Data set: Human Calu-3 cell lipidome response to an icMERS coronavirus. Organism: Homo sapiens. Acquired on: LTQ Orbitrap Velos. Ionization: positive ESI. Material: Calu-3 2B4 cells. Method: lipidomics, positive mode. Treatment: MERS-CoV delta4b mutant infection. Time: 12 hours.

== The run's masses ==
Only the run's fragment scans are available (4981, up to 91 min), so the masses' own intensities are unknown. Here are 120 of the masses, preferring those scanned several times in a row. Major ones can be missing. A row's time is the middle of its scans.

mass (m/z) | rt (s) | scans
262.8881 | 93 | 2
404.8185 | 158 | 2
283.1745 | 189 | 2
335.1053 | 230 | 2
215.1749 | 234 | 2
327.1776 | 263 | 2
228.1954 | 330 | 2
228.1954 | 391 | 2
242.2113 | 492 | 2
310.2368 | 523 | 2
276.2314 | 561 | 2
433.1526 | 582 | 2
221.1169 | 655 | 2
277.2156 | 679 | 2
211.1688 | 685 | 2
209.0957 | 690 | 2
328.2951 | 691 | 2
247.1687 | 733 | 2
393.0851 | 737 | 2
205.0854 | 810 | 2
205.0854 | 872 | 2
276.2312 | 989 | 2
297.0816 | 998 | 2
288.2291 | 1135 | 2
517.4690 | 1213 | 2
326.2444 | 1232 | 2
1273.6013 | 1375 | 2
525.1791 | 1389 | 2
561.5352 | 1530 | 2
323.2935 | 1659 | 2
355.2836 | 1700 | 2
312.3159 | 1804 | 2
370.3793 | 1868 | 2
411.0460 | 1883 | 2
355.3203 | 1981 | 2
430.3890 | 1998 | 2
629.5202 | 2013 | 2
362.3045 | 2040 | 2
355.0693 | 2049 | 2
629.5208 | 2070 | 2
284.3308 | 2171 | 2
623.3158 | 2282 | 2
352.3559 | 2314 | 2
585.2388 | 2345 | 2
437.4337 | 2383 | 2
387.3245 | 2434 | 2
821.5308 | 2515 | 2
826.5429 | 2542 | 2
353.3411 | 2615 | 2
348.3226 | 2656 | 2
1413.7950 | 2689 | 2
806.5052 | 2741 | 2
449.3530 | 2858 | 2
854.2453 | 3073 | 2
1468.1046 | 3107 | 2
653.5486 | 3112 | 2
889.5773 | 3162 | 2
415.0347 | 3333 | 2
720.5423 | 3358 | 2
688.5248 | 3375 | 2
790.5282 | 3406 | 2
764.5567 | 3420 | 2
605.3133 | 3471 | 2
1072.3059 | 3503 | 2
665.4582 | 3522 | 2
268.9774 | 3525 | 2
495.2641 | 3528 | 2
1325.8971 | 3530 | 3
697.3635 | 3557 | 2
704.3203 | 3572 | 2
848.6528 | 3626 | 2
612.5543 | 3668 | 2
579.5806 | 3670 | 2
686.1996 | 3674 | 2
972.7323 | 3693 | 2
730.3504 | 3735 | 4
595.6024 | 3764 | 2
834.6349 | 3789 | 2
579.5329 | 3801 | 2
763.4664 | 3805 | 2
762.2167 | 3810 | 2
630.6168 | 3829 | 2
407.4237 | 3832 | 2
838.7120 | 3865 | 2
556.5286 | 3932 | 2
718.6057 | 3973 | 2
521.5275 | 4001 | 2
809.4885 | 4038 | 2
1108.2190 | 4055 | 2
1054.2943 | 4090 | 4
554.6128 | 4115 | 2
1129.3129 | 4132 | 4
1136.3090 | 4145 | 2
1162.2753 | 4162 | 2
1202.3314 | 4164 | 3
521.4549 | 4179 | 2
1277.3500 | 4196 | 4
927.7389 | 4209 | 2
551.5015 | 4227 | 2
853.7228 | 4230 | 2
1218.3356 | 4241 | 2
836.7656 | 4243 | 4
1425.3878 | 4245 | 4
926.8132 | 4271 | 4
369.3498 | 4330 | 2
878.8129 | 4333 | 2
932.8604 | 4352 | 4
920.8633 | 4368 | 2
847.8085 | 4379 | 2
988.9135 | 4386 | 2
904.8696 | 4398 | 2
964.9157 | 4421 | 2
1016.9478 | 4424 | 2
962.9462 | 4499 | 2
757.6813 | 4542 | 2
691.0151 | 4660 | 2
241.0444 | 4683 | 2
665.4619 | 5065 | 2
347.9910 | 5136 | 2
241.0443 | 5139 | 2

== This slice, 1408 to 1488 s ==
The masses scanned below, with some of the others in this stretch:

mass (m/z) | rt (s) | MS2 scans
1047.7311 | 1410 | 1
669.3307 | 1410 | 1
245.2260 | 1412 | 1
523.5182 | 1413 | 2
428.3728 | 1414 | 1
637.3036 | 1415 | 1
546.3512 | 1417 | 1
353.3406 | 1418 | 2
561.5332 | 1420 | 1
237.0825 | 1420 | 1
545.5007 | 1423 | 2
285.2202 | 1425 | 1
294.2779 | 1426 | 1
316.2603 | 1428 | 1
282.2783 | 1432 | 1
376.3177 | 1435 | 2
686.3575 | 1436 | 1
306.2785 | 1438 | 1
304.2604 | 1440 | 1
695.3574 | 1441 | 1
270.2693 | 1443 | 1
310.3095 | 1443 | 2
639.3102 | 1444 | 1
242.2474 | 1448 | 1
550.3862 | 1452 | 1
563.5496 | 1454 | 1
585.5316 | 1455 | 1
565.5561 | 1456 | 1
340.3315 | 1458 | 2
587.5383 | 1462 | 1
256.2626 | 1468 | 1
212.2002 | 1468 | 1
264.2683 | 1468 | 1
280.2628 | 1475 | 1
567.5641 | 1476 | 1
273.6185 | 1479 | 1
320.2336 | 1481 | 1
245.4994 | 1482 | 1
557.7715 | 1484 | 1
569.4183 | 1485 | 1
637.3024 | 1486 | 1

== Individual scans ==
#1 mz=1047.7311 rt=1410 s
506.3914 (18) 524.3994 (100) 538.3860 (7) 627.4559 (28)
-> The ion is C52H109N2O14P2+. This scan alone may not settle the call. Some main peaks are unassigned, so the spectrum may be mixed.

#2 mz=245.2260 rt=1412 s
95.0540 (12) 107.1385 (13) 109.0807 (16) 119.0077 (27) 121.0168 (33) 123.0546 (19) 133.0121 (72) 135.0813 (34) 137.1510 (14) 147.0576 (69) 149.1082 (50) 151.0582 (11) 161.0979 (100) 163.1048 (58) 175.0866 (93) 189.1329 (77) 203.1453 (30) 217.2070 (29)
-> The ion is C18H29+. This scan alone may not settle the call. Some main peaks are unassigned, so the spectrum may be mixed.

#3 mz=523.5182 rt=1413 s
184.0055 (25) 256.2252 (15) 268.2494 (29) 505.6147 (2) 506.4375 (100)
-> The ion is C33H67N2O2+. This scan alone may not settle the call. Some main peaks are unassigned, so the spectrum may be mixed.

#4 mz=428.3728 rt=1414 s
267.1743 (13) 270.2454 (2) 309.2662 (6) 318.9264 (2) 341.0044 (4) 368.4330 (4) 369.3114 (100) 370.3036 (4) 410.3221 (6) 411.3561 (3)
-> Tentative composition C25H50NO4+. This scan alone may not settle the call. Some main peaks are unassigned, so the spectrum may be mixed.

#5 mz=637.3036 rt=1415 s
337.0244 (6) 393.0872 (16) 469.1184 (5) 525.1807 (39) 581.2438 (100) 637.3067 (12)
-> Mass differences fit C4H8 to 581.2438. Formula candidates: C29H49O15+ 0.69. If right, neutral C29H48O15, [M+H]+. Assuming C29H49O15+: fragments: 581.2438 C25H41O15+, 525.1807 C21H33O15+, 469.1184 C17H25O15+, 393.0872 C11H21O15+.

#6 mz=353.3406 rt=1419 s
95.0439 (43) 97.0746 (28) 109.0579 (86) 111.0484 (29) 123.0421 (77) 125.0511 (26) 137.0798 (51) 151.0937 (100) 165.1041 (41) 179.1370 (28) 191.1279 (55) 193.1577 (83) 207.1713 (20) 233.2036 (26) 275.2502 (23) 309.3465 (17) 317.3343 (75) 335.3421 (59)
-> The ion is C23H45O2+. This scan alone may not settle the call. Some main peaks are unassigned, so the spectrum may be mixed.

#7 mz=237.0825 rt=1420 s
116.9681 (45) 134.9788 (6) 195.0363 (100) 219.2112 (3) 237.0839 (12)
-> Likely inorganic or metal-containing ion.

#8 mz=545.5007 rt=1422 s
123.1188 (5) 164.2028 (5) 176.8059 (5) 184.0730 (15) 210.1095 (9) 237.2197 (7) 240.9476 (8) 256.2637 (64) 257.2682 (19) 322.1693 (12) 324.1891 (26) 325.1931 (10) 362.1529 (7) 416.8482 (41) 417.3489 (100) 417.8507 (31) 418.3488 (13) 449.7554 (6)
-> Tentative composition C33H66N2NaO2+. This ion alone may not settle the call.

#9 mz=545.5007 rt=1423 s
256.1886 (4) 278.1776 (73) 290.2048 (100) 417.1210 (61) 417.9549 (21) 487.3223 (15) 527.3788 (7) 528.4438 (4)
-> Tentative composition C33H66N2NaO2+. This ion alone may not settle the call.

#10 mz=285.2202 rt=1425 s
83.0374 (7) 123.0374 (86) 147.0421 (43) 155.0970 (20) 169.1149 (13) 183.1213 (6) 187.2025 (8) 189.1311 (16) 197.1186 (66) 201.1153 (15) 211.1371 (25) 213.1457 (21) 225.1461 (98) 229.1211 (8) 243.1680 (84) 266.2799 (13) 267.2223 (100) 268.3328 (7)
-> The ion is C20H29O+. This scan alone may not settle the call. Some main peaks are unassigned, so the spectrum may be mixed.

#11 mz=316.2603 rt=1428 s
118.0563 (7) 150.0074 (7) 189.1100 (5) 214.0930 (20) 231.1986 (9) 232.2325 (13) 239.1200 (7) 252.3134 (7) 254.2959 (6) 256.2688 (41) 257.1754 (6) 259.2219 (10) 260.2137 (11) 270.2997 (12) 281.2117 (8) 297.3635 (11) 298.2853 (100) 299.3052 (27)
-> The ion is C19H35NNaO+. This ion alone may not settle the call. Some main peaks are unassigned, so the spectrum may be mixed.

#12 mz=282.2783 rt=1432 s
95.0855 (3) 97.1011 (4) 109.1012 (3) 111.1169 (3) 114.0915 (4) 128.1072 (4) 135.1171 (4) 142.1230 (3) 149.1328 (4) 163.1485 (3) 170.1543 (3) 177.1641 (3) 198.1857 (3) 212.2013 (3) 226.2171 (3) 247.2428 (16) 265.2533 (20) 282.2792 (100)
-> Tentatively the lipid FA 18:1 amide (C18H35NO, [M+H]+).
Peak assignments: m/z 282.2792 precursor; m/z 265.2533 C18H33O+ (NH3 lost); m/z 247.2428 C18H31+ (H2O + NH3 lost); m/z 226.2171 C14H28NO+ (C4H8 lost); m/z 212.2013 C13H26NO+ (C5H10 lost); m/z 198.1857 C12H24NO+ (C6H12 lost); m/z 170.1543 C10H20NO+ (C8H16 lost); m/z 149.1328 C11H17+; m/z 142.1230 C8H16NO+ (C10H20 lost); m/z 135.1171 C10H15+; m/z 128.1072 C7H14NO+ (C11H22 lost); m/z 114.0915 C6H12NO+ (C12H24 lost); m/z 111.1169 C8H15+ (C10H21NO lost); m/z 109.1012 C8H13+ (C10H23NO lost); m/z 97.1011 C7H13+ (C11H23NO lost); m/z 95.0855 C7H11+ (C11H25NO lost)

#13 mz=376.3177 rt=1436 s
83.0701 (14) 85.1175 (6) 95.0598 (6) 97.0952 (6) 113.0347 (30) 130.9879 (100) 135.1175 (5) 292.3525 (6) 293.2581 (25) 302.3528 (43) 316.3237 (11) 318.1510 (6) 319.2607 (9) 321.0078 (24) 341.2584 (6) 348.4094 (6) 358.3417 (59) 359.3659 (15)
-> Fragments with one fitting formula: 135.1175 C10H15+, 113.0347 C4H5N2O2+, 95.0598 C5H7N2+.

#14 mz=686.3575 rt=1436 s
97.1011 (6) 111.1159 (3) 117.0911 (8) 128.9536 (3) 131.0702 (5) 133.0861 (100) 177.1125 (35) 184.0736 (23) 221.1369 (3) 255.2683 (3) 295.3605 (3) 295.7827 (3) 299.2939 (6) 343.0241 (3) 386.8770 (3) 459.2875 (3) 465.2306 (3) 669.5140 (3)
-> Fragments with one fitting formula: 133.0861 C6H13O3+, 131.0702 C6H11O3+, 117.0911 C6H13O2+, 97.1011 C7H13+. Formula candidates: C43H48N3O5+ 0.09.

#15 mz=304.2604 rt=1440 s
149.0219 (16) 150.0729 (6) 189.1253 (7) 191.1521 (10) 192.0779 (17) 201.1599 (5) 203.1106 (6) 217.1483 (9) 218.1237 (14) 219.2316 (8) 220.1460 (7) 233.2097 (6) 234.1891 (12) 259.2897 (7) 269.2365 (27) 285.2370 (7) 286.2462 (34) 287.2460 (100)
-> The ion is C18H35NNaO+. This ion alone may not settle the call. Some main peaks are unassigned, so the spectrum may be mixed.

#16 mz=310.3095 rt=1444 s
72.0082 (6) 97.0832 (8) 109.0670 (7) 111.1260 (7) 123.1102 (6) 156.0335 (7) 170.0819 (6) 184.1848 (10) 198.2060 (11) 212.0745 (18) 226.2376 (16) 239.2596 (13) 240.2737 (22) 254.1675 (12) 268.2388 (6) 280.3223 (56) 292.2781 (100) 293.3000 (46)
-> Tentative composition C20H40NO+. This scan alone may not settle the call. Some main peaks are unassigned, so the spectrum may be mixed.

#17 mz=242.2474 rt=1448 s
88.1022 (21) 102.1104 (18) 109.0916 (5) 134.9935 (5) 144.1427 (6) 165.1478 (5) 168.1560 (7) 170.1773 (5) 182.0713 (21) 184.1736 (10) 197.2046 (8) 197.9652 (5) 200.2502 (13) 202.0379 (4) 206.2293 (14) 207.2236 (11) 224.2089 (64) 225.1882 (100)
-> Tentative composition C15H32NO+. This scan alone may not settle the call. Some main peaks are unassigned, so the spectrum may be mixed.

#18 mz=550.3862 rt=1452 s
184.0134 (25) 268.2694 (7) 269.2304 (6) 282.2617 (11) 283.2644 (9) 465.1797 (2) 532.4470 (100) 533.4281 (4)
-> Tentative composition C28H57NO7P+. This scan alone may not settle the call. Some main peaks are unassigned, so the spectrum may be mixed.

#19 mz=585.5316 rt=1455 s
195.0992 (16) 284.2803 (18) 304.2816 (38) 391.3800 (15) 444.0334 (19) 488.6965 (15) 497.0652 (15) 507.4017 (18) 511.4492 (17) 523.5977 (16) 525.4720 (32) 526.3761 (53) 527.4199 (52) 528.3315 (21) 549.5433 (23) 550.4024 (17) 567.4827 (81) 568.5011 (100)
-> The ion is C36H70N2NaO2+. This ion alone may not settle the call. Some main peaks are unassigned, so the spectrum may be mixed.

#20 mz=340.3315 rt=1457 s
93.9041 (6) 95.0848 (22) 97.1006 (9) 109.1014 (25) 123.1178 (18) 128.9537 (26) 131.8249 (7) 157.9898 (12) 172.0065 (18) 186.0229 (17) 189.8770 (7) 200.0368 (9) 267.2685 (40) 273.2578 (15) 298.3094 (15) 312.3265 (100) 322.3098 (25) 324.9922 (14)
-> Fragments with one fitting formula: 109.1014 C8H13+, 97.1006 C7H13+. Formula candidates: C20H42N3O+ 0.10.

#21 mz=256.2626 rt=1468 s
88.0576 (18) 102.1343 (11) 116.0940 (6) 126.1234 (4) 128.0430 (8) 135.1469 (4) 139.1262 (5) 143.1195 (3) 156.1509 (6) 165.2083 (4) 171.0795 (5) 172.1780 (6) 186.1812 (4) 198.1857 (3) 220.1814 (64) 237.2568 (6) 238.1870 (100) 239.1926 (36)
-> Tentative composition C16H34NO+. Some main peaks are unassigned, so the spectrum may be mixed.

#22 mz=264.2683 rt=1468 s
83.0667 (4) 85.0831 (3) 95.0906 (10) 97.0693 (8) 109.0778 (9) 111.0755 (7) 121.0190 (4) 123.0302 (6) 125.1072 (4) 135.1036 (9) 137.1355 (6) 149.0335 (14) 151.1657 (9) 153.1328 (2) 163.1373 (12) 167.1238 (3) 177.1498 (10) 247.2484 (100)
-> Tentative composition C18H34N+. This scan alone may not settle the call. Some main peaks are unassigned, so the spectrum may be mixed.

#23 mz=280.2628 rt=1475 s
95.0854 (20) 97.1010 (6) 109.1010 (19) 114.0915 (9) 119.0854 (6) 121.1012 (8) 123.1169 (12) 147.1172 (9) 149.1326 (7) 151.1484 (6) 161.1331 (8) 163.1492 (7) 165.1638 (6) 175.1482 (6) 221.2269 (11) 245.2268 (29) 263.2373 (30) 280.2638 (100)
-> Likely formula C18H33NO ([M+H]+, ion C18H34NO+).
Peak assignments: m/z 280.2638 precursor; m/z 263.2373 C18H31O+ (NH3 lost); m/z 245.2268 C18H29+ (H2O + NH3 lost); m/z 221.2269 C16H29+ (C2H5NO lost); m/z 165.1638 C12H21+ (C6H13NO lost); m/z 163.1492 C12H19+ (C6H15NO lost); m/z 151.1484 C11H19+ (C7H15NO lost); m/z 149.1326 C11H17+ (C7H17NO lost); m/z 147.1172 C11H15+; m/z 123.1169 C9H15+ (C9H19NO lost); m/z 121.1012 C9H13+ (C9H21NO lost); m/z 119.0854 C9H11+; m/z 114.0915 C6H12NO+ (C12H22 lost); m/z 109.1010 C8H13+ (C10H21NO lost); m/z 97.1010 C7H13+ (C11H21NO lost); m/z 95.0854 C7H11+ (C11H23NO lost)

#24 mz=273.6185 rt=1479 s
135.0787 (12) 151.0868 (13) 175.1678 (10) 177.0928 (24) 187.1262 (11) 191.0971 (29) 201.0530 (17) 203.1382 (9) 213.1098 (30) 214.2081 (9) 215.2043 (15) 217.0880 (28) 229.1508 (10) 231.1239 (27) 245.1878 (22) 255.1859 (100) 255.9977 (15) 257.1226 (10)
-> Not annotated.

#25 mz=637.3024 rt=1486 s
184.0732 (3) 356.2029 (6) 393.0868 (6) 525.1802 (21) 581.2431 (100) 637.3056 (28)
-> Mass differences fit C4H8 to 581.2431. Formula candidates: C33H49O10S+ 0.10.

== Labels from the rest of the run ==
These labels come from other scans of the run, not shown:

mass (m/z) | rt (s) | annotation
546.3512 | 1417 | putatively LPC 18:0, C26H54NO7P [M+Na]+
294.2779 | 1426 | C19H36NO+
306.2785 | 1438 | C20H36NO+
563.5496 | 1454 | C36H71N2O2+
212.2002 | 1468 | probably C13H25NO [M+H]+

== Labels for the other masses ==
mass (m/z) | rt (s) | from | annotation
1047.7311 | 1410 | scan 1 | probably C52H109N2O14P2+ (the spectrum may be mixed)
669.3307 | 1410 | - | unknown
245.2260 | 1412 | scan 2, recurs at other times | probably C18H29+ (the spectrum may be mixed) (perhaps background, or a peak's tail)
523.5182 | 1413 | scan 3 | probably C33H67N2O2+ (the spectrum may be mixed)
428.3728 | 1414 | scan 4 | tentatively C25H50NO4+ (the spectrum may be mixed)
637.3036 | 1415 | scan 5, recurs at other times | unknown (perhaps background, or a peak's tail)
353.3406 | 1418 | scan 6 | probably C23H45O2+ (the spectrum may be mixed)
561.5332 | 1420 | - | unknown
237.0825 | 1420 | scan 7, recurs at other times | probably an inorganic or metal-containing ion (perhaps background, or a peak's tail)
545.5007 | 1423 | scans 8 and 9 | tentatively C33H66N2NaO2+
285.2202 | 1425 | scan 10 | probably C20H29O+ (the spectrum may be mixed)
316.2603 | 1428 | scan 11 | probably C19H35NNaO+ (the spectrum may be mixed)
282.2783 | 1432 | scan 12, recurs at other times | tentatively FA 18:1 amide, C18H35NO [M+H]+, usually a lab contaminant (perhaps background, or a peak's tail)
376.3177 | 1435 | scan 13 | unknown
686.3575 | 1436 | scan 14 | unknown
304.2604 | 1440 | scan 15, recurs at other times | probably C18H35NNaO+ (the spectrum may be mixed) (perhaps background, or a peak's tail)
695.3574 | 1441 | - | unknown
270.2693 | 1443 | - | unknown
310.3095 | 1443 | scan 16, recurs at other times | tentatively C20H40NO+ (the spectrum may be mixed) (perhaps background, or a peak's tail)
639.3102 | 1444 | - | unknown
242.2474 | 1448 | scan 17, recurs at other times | tentatively C15H32NO+ (the spectrum may be mixed) (perhaps background, or a peak's tail)
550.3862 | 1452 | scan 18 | tentatively C28H57NO7P+ (the spectrum may be mixed)
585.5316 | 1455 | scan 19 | probably C36H70N2NaO2+ (the spectrum may be mixed)
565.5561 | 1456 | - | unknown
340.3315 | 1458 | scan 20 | unknown
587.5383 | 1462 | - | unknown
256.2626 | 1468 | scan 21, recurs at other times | tentatively C16H34NO+ (the spectrum may be mixed) (perhaps background, or a peak's tail)
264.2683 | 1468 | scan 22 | tentatively C18H34N+ (the spectrum may be mixed)
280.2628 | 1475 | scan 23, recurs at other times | probably C18H33NO [M+H]+ (perhaps background, or a peak's tail)
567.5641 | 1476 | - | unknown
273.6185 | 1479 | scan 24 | unknown
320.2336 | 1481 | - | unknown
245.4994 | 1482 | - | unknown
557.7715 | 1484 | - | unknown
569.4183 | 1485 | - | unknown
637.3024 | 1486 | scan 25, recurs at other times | unknown (perhaps background, or a peak's tail)